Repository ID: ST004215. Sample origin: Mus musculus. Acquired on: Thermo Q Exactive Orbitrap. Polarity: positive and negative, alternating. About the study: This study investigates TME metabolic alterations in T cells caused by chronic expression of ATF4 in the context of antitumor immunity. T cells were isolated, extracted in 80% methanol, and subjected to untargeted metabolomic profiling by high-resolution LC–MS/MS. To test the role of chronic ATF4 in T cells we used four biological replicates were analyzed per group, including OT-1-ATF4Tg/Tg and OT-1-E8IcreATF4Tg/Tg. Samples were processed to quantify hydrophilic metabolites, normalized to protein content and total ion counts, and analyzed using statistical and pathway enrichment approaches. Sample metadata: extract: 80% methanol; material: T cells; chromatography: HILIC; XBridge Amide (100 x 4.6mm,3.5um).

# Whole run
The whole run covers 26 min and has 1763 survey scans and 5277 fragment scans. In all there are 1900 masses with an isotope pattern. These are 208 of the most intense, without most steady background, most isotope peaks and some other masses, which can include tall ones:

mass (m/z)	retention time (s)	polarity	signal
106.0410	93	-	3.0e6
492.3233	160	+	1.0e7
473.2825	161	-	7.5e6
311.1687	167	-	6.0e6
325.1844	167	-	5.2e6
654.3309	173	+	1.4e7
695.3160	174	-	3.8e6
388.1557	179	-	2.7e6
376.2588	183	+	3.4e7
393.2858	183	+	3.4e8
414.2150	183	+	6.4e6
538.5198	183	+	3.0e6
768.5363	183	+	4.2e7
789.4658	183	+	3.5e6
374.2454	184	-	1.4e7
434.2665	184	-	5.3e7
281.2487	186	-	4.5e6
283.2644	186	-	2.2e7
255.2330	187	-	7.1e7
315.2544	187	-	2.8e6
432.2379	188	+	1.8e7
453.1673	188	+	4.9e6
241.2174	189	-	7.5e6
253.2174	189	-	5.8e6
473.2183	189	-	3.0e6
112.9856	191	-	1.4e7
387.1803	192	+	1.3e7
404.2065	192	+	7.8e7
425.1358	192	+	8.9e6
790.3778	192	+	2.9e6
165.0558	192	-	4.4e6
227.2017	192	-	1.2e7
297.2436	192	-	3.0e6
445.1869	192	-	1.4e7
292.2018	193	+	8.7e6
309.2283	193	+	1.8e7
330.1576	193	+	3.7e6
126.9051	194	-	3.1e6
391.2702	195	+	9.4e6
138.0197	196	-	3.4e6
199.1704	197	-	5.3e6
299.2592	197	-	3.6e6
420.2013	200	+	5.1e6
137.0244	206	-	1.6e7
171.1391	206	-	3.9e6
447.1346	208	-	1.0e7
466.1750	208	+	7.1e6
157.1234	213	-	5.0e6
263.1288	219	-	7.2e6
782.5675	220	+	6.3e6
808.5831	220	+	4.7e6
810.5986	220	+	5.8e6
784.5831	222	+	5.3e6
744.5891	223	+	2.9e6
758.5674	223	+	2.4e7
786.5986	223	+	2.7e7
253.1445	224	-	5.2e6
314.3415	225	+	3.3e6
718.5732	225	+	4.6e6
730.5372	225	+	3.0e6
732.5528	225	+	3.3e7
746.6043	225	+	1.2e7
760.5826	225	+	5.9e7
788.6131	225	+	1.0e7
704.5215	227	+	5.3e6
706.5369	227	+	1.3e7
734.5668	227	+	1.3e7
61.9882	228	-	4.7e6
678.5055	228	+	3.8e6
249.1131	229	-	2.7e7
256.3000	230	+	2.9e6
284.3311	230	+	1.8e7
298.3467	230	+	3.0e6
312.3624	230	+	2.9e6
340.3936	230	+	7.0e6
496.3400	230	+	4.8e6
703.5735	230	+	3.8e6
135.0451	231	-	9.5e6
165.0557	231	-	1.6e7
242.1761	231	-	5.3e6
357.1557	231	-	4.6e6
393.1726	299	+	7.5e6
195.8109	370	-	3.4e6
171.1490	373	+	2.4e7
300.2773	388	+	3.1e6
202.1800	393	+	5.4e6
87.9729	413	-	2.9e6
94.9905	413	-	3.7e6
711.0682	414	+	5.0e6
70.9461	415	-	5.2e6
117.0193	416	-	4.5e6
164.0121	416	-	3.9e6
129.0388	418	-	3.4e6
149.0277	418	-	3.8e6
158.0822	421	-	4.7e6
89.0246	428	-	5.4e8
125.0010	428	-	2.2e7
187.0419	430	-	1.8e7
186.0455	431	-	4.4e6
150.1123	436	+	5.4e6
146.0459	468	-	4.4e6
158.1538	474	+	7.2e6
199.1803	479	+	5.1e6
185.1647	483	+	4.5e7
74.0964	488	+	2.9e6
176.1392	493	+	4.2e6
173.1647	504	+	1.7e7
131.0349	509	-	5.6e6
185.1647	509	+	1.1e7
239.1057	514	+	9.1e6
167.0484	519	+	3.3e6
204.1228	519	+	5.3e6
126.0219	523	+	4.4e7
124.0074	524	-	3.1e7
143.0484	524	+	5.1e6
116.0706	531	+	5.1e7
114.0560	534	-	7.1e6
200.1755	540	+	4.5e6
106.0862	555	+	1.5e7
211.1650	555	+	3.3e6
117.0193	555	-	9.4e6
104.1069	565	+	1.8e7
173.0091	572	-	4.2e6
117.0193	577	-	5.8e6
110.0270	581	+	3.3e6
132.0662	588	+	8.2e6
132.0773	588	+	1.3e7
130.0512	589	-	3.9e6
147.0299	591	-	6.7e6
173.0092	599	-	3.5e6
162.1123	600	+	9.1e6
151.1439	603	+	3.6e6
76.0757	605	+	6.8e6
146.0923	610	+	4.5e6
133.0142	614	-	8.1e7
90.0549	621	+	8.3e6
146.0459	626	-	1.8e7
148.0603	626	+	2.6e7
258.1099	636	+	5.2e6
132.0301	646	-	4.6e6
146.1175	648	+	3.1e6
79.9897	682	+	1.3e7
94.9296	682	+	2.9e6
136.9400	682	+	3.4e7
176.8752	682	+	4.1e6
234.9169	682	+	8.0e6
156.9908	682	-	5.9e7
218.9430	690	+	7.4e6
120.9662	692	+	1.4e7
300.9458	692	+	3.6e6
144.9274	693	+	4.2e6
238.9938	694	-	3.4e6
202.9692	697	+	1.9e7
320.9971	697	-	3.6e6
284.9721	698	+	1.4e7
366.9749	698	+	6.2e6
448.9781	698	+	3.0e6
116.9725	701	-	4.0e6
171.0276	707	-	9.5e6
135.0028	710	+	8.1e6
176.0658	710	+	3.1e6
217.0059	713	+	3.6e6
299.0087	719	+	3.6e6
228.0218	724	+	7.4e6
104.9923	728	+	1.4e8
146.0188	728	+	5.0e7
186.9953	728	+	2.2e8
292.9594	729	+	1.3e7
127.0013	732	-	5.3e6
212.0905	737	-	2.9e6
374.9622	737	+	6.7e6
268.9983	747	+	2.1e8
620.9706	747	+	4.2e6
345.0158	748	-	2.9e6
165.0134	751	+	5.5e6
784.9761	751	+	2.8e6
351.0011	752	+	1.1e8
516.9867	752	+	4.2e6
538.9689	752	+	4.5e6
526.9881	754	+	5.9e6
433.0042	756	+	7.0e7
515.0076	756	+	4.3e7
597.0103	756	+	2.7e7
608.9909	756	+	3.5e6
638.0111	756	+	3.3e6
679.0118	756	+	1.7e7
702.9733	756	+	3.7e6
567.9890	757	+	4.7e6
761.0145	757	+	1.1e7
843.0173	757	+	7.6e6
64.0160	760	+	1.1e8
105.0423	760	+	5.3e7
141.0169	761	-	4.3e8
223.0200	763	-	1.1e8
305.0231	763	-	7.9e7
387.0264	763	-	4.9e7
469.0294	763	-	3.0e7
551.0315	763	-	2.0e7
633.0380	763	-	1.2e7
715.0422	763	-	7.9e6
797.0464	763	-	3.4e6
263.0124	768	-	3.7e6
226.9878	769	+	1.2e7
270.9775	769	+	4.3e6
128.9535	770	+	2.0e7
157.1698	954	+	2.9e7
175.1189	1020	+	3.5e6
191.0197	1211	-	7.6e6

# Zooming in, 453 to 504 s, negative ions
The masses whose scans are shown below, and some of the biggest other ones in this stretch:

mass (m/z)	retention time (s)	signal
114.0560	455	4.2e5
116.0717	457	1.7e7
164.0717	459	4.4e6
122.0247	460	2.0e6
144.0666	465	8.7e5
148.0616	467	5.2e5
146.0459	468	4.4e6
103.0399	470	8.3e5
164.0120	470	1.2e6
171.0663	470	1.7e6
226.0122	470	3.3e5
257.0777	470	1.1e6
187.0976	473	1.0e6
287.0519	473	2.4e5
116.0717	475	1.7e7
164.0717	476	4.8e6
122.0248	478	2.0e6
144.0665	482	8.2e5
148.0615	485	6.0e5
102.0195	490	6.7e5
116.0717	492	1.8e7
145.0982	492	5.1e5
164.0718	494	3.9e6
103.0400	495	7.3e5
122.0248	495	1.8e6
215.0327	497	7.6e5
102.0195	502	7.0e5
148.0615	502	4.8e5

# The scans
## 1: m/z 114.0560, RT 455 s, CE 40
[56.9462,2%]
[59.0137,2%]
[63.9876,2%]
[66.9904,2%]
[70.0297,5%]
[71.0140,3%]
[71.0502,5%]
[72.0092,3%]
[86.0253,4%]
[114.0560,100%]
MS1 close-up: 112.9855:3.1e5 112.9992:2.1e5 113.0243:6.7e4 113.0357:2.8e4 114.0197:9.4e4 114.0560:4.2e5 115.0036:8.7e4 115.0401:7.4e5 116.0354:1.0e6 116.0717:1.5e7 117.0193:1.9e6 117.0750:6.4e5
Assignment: C5H8NO2-; most likely C5H9NO2 as [M-H]-. No structure assigned. Estimated probability 0.92.
Peak formulas, by exact mass:
- 59.0137 C2H3O2- (C3H5N lost)
- 70.0297 C3H4NO- (C2H4O lost)
- 71.0140 C3H3O2- (C2H5N lost)
- 71.0502 C4H7O- (HNCO lost)
- 72.0092 C2H2NO2- (C3H6 lost)
- 86.0253 C3H4NO2- (C2H4 lost)
- 114.0560 C5H8NO2- (precursor)

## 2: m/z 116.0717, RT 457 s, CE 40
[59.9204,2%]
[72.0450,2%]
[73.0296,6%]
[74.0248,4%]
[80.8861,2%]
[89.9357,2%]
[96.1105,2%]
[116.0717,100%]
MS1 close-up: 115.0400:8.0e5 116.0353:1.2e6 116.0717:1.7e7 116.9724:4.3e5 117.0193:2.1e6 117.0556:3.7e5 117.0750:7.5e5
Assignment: Composition C5H10NO2-; not identified further. Estimated probability 1.00.
Peak formulas, by exact mass:
- 72.0450 C3H6NO- (C2H4O lost)
- 73.0296 C3H5O2- (C2H5N lost)
- 74.0248 C2H4NO2- (C3H6 lost)
- 116.0717 C5H10NO2- (precursor)

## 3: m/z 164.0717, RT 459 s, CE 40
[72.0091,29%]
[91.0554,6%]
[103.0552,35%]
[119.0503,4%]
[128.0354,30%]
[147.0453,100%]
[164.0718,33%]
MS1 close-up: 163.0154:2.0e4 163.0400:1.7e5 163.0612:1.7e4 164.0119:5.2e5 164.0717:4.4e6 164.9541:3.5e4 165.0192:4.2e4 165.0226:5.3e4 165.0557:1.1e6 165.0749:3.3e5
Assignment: [M-H]- of C9H11NO2: Phenylalanine, NC(Cc1ccccc1)C(=O)O. Estimated probability 0.95. Likely class: Carboxylic acids and derivatives.
Peak formulas, by exact mass:
- 72.0091 C2H2NO2- (C7H8 lost)
- 91.0554 C7H7- (*Cc1ccccc1)
- 103.0552 C8H7- (CH3NO2 lost)
- 147.0453 C9H7O2- (NH3 lost)
- 164.0718 C9H10NO2- (precursor)
Candidates for C9H11NO2 [M-H]-, with the chance of each:
- Phenylalanine, NC(Cc1ccccc1)C(=O)O (95%)
- other (5%)

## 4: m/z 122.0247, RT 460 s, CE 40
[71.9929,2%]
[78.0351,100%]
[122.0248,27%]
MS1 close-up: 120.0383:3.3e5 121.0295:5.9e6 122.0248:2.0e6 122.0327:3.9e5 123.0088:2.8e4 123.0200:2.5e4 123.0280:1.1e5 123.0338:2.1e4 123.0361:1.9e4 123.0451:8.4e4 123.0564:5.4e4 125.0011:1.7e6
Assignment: C6H4NO2-; most likely C6H5NO2 as [M-H]-. No structure assigned. Estimated probability 0.97.
Peak formulas, by exact mass:
- 78.0351 C5H4N- (CO2 lost)
- 122.0248 C6H4NO2- (precursor)
Candidates for C6H5NO2 [M-H]-, with the chance of each:
- nicotinic acid, O=C(O)c1cccnc1 (8%)
- Isonicotinic acid, O=C(O)c1ccncc1 (5%)
- other (87%)

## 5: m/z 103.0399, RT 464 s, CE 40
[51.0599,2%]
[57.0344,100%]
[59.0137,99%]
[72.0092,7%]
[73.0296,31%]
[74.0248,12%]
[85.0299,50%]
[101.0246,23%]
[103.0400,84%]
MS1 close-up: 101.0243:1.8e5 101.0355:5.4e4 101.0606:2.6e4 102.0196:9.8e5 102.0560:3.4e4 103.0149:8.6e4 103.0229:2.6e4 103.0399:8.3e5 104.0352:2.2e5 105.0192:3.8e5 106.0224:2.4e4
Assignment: Composition C4H7O3-; not identified further. Estimated probability 1.00.
Peak formulas, by exact mass:
- 57.0344 C3H5O- (CH2O2 lost)
- 59.0137 C2H3O2- (C2H4O lost)
- 73.0296 C3H5O2- (CH2O lost)
- 85.0299 C4H5O2- (H2O lost)
- 103.0400 C4H7O3- (precursor)

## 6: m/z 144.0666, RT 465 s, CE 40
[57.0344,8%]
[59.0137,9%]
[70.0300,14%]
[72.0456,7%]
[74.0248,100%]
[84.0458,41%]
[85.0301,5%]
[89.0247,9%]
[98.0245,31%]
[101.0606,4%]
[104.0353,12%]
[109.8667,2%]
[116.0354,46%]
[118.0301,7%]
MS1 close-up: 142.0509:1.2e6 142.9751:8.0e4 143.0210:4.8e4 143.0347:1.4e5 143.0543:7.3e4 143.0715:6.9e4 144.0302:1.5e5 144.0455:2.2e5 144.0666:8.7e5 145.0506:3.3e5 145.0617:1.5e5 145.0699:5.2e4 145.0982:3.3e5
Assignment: Composition C6H10NO3-; not identified further. Estimated probability 1.00. Likely class: Carboxylic acids and derivatives.
Peak formulas, by exact mass:
- 57.0344 C3H5O- (C3H5NO2 lost)
- 59.0137 C2H3O2- (C4H7NO lost)
- 70.0300 C3H4NO- (C3H6O2 lost)
- 72.0456 C3H6NO- (C3H4O2 lost)
- 74.0248 C2H4NO2- (C4H6O lost)
- 84.0458 C4H6NO- (C2H4O2 lost)
- 85.0301 C4H5O2- (C2H5NO lost)
- 89.0247 C3H5O3- (C3H5N lost)
- 98.0245 C4H4NO2- (C2H6O lost)
- 101.0606 C5H9O2- (HNCO lost)
- 104.0353 C3H6NO3- (C3H4 lost)
- 116.0354 C4H6NO3- (C2H4 lost)

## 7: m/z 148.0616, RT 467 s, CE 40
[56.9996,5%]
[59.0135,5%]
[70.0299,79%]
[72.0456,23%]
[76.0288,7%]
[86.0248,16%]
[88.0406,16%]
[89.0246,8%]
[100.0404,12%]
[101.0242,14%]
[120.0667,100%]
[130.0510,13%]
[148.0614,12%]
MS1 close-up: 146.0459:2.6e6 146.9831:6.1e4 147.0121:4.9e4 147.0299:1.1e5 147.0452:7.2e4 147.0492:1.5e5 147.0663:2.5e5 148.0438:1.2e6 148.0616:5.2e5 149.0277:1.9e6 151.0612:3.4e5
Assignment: Composition C5H10NO4-; not identified further. Estimated probability 1.00.
Peak formulas, by exact mass:
- 59.0135 C2H3O2- (C3H7NO2 lost)
- 70.0299 C3H4NO- (C2H6O3 lost)
- 72.0456 C3H6NO- (C2H4O3 lost)
- 86.0248 C3H4NO2- (C2H6O2 lost)
- 88.0406 C3H6NO2- (C2H4O2 lost)
- 89.0246 C3H5O3- (C2H5NO lost)
- 100.0404 C4H6NO2- (CH4O2 lost)
- 101.0242 C4H5O3- (CH5NO lost)
- 120.0667 C4H10NO3- (CO lost)
- 130.0510 C5H8NO3- (H2O lost)
- 148.0614 C5H10NO4- (precursor)

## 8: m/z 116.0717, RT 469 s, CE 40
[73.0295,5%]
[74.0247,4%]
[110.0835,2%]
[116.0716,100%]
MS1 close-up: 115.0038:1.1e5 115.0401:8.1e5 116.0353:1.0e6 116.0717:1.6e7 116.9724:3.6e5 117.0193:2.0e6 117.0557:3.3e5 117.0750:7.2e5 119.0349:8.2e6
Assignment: Composition C5H10NO2-; not identified further. Estimated probability 0.99.
Peak formulas, by exact mass:
- 73.0295 C3H5O2- (C2H5N lost)
- 74.0247 C2H4NO2- (C3H6 lost)
- 116.0716 C5H10NO2- (precursor)

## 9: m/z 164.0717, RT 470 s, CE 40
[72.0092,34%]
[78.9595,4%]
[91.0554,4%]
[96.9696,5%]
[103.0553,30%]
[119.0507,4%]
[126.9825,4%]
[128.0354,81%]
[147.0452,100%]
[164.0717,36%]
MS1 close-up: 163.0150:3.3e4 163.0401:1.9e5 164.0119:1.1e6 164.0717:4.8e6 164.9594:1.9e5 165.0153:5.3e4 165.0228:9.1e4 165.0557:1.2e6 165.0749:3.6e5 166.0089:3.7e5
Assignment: [M-H]- of C9H11NO2: Phenylalanine, NC(Cc1ccccc1)C(=O)O. Estimated probability 0.95. Likely class: Carboxylic acids and derivatives.
Peak formulas, by exact mass:
- 72.0092 C2H2NO2- (C7H8 lost)
- 91.0554 C7H7- (*Cc1ccccc1)
- 103.0553 C8H7- (CH3NO2 lost)
- 147.0452 C9H7O2- (NH3 lost)
- 164.0717 C9H10NO2- (precursor)
Candidates for C9H11NO2 [M-H]-, with the chance of each:
- Phenylalanine, NC(Cc1ccccc1)C(=O)O (95%)
- other (5%)

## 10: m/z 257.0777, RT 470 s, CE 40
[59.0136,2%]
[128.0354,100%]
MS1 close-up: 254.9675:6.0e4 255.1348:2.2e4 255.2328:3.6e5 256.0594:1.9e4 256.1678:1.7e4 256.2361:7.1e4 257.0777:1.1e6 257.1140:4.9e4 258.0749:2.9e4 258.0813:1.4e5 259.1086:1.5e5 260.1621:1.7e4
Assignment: Composition C10H13N2O6-; not identified further. Estimated probability 0.98. Likely class: Carboxylic acids and derivatives.
Peak formulas, by exact mass:
- 128.0354 C5H6NO3- (C5H7NO3 lost)

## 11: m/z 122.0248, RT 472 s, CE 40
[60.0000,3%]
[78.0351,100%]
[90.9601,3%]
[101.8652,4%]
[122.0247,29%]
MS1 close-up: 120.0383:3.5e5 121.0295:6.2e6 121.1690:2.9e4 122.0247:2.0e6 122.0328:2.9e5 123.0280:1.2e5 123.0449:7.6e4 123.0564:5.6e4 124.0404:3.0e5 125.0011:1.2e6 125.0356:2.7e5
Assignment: C6H4NO2-; most likely C6H5NO2 as [M-H]-. No structure assigned. Estimated probability 0.94.
Peak formulas, by exact mass:
- 78.0351 C5H4N- (CO2 lost)
- 122.0247 C6H4NO2- (precursor)
Candidates for C6H5NO2 [M-H]-, with the chance of each:
- nicotinic acid, O=C(O)c1cccnc1 (41%)
- Isonicotinic acid, O=C(O)c1ccncc1 (7%)
- other (52%)

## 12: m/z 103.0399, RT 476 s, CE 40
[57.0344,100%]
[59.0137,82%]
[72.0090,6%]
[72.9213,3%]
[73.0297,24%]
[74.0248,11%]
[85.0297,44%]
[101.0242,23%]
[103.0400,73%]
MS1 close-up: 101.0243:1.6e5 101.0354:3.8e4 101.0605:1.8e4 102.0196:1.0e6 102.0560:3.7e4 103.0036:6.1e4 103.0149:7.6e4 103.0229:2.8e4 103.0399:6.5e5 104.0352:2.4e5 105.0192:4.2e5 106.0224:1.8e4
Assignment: Composition C4H7O3-; not identified further. Estimated probability 1.00.
Peak formulas, by exact mass:
- 57.0344 C3H5O- (CH2O2 lost)
- 59.0137 C2H3O2- (C2H4O lost)
- 73.0297 C3H5O2- (CH2O lost)
- 85.0297 C4H5O2- (H2O lost)
- 103.0400 C4H7O3- (precursor)

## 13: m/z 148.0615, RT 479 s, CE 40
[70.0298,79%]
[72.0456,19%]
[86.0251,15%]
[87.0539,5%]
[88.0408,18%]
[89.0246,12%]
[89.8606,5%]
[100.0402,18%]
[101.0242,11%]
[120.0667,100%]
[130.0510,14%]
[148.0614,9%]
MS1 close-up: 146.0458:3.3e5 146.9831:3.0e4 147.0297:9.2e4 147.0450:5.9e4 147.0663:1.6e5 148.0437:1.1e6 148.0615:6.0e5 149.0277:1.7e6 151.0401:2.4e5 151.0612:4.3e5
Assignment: Composition C5H10NO4-; not identified further. Estimated probability 1.00.
Peak formulas, by exact mass:
- 70.0298 C3H4NO- (C2H6O3 lost)
- 72.0456 C3H6NO- (C2H4O3 lost)
- 86.0251 C3H4NO2- (C2H6O2 lost)
- 88.0408 C3H6NO2- (C2H4O2 lost)
- 89.0246 C3H5O3- (C2H5NO lost)
- 100.0402 C4H6NO2- (CH4O2 lost)
- 101.0242 C4H5O3- (CH5NO lost)
- 120.0667 C4H10NO3- (CO lost)
- 130.0510 C5H8NO3- (H2O lost)
- 148.0614 C5H10NO4- (precursor)

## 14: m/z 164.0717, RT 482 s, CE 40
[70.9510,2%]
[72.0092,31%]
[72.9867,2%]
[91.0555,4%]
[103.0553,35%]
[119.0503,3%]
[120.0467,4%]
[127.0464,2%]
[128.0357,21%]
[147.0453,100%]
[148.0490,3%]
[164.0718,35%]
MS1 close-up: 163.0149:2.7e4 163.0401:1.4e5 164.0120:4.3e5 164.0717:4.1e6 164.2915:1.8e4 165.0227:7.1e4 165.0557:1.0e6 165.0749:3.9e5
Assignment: [M-H]- of C9H11NO2: Phenylalanine, NC(Cc1ccccc1)C(=O)O. Estimated probability 0.95.
Peak formulas, by exact mass:
- 72.0092 C2H2NO2- (C7H8 lost)
- 91.0555 C7H7- (*Cc1ccccc1)
- 103.0553 C8H7- (CH3NO2 lost)
- 147.0453 C9H7O2- (NH3 lost)
- 164.0718 C9H10NO2- (precursor)
Candidates for C9H11NO2 [M-H]-, with the chance of each:
- Phenylalanine, NC(Cc1ccccc1)C(=O)O (95%)
- other (5%)

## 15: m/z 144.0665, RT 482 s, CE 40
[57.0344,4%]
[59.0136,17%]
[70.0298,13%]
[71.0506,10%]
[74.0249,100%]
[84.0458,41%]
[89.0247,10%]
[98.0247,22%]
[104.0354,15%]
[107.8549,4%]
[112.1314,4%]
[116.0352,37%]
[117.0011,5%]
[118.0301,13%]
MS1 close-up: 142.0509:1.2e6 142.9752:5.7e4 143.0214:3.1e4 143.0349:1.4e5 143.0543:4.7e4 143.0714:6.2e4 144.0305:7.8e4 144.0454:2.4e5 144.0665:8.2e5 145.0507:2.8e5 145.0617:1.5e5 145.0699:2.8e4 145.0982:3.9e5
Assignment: Composition C6H10NO3-; not identified further. Estimated probability 1.00. Likely class: Carboxylic acids and derivatives.
Peak formulas, by exact mass:
- 57.0344 C3H5O- (C3H5NO2 lost)
- 59.0136 C2H3O2- (C4H7NO lost)
- 70.0298 C3H4NO- (C3H6O2 lost)
- 71.0506 C4H7O- (C2H3NO2 lost)
- 74.0249 C2H4NO2- (C4H6O lost)
- 84.0458 C4H6NO- (C2H4O2 lost)
- 89.0247 C3H5O3- (C3H5N lost)
- 98.0247 C4H4NO2- (C2H6O lost)
- 104.0354 C3H6NO3- (C3H4 lost)
- 116.0352 C4H6NO3- (C2H4 lost)

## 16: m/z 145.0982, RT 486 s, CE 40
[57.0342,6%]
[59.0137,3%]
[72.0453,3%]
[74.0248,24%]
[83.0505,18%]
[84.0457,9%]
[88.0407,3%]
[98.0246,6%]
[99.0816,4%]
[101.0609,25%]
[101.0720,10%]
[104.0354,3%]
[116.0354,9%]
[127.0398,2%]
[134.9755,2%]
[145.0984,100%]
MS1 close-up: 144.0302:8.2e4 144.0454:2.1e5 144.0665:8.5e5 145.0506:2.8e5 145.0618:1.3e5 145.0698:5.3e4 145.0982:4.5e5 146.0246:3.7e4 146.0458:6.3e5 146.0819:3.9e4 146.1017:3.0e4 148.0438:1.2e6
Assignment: C6H13N2O2-; most likely C6H14N2O2 as [M-H]-. No structure assigned. Estimated probability 0.96.
Peak formulas, by exact mass:
- 57.0342 C3H5O- (C3H8N2O lost)
- 59.0137 C2H3O2- (C4H10N2 lost)
- 72.0453 C3H6NO- (C3H7NO lost)
- 74.0248 C2H4NO2- (C4H9N lost)
- 83.0505 C5H7O- (CH6N2O lost)
- 84.0457 C4H6NO- (C2H7NO lost)
- 88.0407 C3H6NO2- (C3H7N lost)
- 101.0609 C5H9O2- (CH4N2 lost)
- 101.0720 C4H9N2O- (C2H4O lost)
- 145.0984 C6H13N2O2- (precursor)

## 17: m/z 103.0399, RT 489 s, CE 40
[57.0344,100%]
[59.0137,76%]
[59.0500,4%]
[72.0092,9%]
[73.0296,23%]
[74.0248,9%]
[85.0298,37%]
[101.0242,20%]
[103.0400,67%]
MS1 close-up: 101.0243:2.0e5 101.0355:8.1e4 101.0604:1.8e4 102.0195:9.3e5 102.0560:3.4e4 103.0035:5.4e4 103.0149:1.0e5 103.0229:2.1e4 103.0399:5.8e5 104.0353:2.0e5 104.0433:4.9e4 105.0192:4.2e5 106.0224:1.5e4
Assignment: Composition C4H7O3-; not identified further. Estimated probability 1.00.
Peak formulas, by exact mass:
- 57.0344 C3H5O- (CH2O2 lost)
- 59.0137 C2H3O2- (C2H4O lost)
- 59.0500 C3H7O- (CO2 lost)
- 73.0296 C3H5O2- (CH2O lost)
- 85.0298 C4H5O2- (H2O lost)
- 103.0400 C4H7O3- (precursor)

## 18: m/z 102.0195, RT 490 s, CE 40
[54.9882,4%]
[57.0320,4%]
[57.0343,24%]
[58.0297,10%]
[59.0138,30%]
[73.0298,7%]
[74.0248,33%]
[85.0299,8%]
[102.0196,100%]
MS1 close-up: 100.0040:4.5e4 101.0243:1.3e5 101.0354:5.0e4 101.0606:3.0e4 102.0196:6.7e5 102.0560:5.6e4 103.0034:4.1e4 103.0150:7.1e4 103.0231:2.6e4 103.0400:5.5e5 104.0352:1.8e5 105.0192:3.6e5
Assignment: C3H4NO3-; most likely C3H5NO3 as [M-H]-. No structure assigned. Estimated probability 1.00.
Peak formulas, by exact mass:
- 58.0297 C2H4NO- (CO2 lost)
- 59.0138 C2H3O2- (HNCO lost)
- 74.0248 C2H4NO2- (CO lost)
- 102.0196 C3H4NO3- (precursor)
Candidates for C3H5NO3 [M-H]-, with the chance of each:
- N-formylglycine, O=CNCC(=O)O (11%)
- other (89%)

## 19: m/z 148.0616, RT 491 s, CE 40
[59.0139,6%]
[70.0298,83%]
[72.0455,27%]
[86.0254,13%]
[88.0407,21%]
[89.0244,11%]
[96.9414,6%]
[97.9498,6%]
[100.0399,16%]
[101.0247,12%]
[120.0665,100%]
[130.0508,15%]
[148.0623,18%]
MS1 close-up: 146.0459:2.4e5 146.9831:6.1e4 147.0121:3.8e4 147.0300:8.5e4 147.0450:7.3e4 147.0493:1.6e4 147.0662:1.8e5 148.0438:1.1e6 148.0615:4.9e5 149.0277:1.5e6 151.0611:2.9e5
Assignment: Composition C5H10NO4-; not identified further. Estimated probability 1.00.
Peak formulas, by exact mass:
- 59.0139 C2H3O2- (C3H7NO2 lost)
- 70.0298 C3H4NO- (C2H6O3 lost)
- 72.0455 C3H6NO- (C2H4O3 lost)
- 86.0254 C3H4NO2- (C2H6O2 lost)
- 88.0407 C3H6NO2- (C2H4O2 lost)
- 89.0244 C3H5O3- (C2H5NO lost)
- 100.0399 C4H6NO2- (CH4O2 lost)
- 101.0247 C4H5O3- (CH5NO lost)
- 120.0665 C4H10NO3- (CO lost)
- 130.0508 C5H8NO3- (H2O lost)
- 148.0623 C5H10NO4- (precursor)

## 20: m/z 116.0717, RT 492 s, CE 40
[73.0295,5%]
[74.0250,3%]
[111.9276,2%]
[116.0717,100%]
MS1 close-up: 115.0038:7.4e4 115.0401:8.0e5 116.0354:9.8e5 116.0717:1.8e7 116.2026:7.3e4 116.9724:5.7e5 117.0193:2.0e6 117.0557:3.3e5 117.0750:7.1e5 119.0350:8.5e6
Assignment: Composition C5H10NO2-; not identified further. Estimated probability 0.98.
Peak formulas, by exact mass:
- 73.0295 C3H5O2- (C2H5N lost)
- 74.0250 C2H4NO2- (C3H6 lost)
- 116.0717 C5H10NO2- (precursor)

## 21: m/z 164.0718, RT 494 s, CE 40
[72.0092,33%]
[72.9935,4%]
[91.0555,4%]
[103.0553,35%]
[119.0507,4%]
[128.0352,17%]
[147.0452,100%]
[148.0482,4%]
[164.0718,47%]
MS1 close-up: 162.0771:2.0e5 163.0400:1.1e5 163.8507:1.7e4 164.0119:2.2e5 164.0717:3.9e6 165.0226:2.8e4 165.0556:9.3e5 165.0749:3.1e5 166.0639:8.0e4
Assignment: [M-H]- of C9H11NO2: Phenylalanine, NC(Cc1ccccc1)C(=O)O. Estimated probability 0.95. Likely class: Carboxylic acids and derivatives.
Peak formulas, by exact mass:
- 72.0092 C2H2NO2- (C7H8 lost)
- 91.0555 C7H7- (*Cc1ccccc1)
- 103.0553 C8H7- (CH3NO2 lost)
- 119.0507 C8H7O- (CH3NO lost)
- 147.0452 C9H7O2- (NH3 lost)
- 164.0718 C9H10NO2- (precursor)
Candidates for C9H11NO2 [M-H]-, with the chance of each:
- Phenylalanine, NC(Cc1ccccc1)C(=O)O (95%)
- other (5%)

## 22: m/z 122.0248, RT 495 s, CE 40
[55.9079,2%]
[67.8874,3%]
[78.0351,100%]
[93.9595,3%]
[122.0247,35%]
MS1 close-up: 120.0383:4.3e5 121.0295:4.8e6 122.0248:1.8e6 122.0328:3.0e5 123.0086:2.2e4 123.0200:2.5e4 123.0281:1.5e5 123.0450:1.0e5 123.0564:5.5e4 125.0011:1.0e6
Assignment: C6H4NO2-; most likely C6H5NO2 as [M-H]-. No structure assigned. Estimated probability 0.95.
Peak formulas, by exact mass:
- 78.0351 C5H4N- (CO2 lost)
- 122.0247 C6H4NO2- (precursor)
Candidates for C6H5NO2 [M-H]-, with the chance of each:
- nicotinic acid, O=C(O)c1cccnc1 (41%)
- Isonicotinic acid, O=C(O)c1ccncc1 (8%)
- other (51%)

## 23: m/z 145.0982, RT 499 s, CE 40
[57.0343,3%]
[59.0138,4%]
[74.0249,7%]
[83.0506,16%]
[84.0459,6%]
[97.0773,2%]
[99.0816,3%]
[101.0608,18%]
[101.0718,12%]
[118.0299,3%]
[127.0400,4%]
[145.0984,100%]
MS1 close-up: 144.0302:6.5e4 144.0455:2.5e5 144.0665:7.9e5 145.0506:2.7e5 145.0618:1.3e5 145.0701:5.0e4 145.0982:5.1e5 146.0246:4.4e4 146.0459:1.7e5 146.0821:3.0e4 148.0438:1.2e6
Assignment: C6H13N2O2-; most likely C6H14N2O2 as [M-H]-. No structure assigned. Estimated probability 0.95.
Peak formulas, by exact mass:
- 57.0343 C3H5O- (C3H8N2O lost)
- 59.0138 C2H3O2- (C4H10N2 lost)
- 74.0249 C2H4NO2- (C4H9N lost)
- 83.0506 C5H7O- (CH6N2O lost)
- 84.0459 C4H6NO- (C2H7NO lost)
- 97.0773 C5H9N2- (CH4O2 lost)
- 101.0608 C5H9O2- (CH4N2 lost)
- 101.0718 C4H9N2O- (C2H4O lost)
- 145.0984 C6H13N2O2- (precursor)

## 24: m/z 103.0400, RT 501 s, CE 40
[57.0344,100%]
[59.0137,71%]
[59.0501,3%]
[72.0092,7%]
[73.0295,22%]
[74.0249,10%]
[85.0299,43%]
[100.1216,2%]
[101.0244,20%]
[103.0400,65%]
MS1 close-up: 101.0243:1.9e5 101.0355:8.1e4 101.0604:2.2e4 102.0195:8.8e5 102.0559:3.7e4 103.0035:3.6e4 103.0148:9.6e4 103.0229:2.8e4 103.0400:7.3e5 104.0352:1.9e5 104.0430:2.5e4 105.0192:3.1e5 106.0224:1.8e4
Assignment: Composition C4H7O3-; not identified further. Estimated probability 1.00.
Peak formulas, by exact mass:
- 57.0344 C3H5O- (CH2O2 lost)
- 59.0137 C2H3O2- (C2H4O lost)
- 73.0295 C3H5O2- (CH2O lost)
- 85.0299 C4H5O2- (H2O lost)
- 103.0400 C4H7O3- (precursor)

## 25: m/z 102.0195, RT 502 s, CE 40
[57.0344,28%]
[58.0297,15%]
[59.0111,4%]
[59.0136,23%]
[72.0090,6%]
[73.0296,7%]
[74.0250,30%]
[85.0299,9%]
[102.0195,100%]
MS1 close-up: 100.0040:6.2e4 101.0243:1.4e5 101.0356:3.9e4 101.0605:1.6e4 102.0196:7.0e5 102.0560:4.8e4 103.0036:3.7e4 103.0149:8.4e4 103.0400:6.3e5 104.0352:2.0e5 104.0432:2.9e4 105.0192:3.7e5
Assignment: C3H4NO3-; most likely C3H5NO3 as [M-H]-. No structure assigned. Estimated probability 0.98. Likely class: Carboxylic acids and derivatives.
Peak formulas, by exact mass:
- 58.0297 C2H4NO- (CO2 lost)
- 59.0136 C2H3O2- (HNCO lost)
- 72.0090 C2H2NO2- (CH2O lost)
- 74.0250 C2H4NO2- (CO lost)
- 102.0195 C3H4NO3- (precursor)
Candidates for C3H5NO3 [M-H]-, with the chance of each:
- N-formylglycine, O=CNCC(=O)O (17%)
- N-formyl-N-hydroxyacetamide, CC(=O)N(O)C=O (4%)
- other (79%)

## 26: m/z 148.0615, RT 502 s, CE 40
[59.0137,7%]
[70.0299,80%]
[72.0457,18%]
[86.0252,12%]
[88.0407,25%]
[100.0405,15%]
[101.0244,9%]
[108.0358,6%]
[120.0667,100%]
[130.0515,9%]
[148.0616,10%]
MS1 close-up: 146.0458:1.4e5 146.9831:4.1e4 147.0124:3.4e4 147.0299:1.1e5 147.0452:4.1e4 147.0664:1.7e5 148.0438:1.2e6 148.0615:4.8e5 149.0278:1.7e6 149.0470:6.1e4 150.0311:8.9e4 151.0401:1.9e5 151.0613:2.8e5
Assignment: Composition C5H10NO4-; not identified further. Estimated probability 1.00.
Peak formulas, by exact mass:
- 59.0137 C2H3O2- (C3H7NO2 lost)
- 70.0299 C3H4NO- (C2H6O3 lost)
- 72.0457 C3H6NO- (C2H4O3 lost)
- 86.0252 C3H4NO2- (C2H6O2 lost)
- 88.0407 C3H6NO2- (C2H4O2 lost)
- 100.0405 C4H6NO2- (CH4O2 lost)
- 101.0244 C4H5O3- (CH5NO lost)
- 120.0667 C4H10NO3- (CO lost)
- 130.0515 C5H8NO3- (H2O lost)
- 148.0616 C5H10NO4- (precursor)

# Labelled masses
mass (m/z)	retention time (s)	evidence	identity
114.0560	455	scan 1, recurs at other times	probably C5H9NO2 [M-H]- (perhaps background, or a peak's tail)
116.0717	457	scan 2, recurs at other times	C5H10NO2- (perhaps background, or a peak's tail)
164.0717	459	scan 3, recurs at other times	Phenylalanine, C9H11NO2 [M-H]- (perhaps background, or a peak's tail)
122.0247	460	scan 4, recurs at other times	probably C6H5NO2 [M-H]- (perhaps background, or a peak's tail)
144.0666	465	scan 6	C6H10NO3-
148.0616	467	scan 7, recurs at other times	C5H10NO4- (perhaps background, or a peak's tail)
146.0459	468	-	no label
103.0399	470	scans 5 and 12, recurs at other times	C4H7O3- (perhaps background, or a peak's tail)
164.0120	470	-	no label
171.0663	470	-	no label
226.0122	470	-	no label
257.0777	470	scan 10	C10H13N2O6-
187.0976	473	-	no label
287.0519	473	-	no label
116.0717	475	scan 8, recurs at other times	C5H10NO2- (perhaps background, or a peak's tail)
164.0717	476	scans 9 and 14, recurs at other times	Phenylalanine, C9H11NO2 [M-H]- (perhaps background, or a peak's tail)
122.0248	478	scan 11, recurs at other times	probably C6H5NO2 [M-H]- (perhaps background, or a peak's tail)
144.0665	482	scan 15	C6H10NO3-
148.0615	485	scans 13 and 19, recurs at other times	C5H10NO4- (perhaps background, or a peak's tail)
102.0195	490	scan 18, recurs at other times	probably C3H5NO3 [M-H]- (perhaps background, or a peak's tail)
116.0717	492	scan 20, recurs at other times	C5H10NO2- (perhaps background, or a peak's tail)
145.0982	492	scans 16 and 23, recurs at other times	probably C6H14N2O2 [M-H]- (perhaps background, or a peak's tail)
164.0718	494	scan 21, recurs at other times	Phenylalanine, C9H11NO2 [M-H]- (perhaps background, or a peak's tail)
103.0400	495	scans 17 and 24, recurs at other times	C4H7O3- (perhaps background, or a peak's tail)
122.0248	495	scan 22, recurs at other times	probably C6H5NO2 [M-H]- (perhaps background, or a peak's tail)
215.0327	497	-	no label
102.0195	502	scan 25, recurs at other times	probably C3H5NO3 [M-H]- (perhaps background, or a peak's tail)
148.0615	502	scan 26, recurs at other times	C5H10NO4- (perhaps background, or a peak's tail)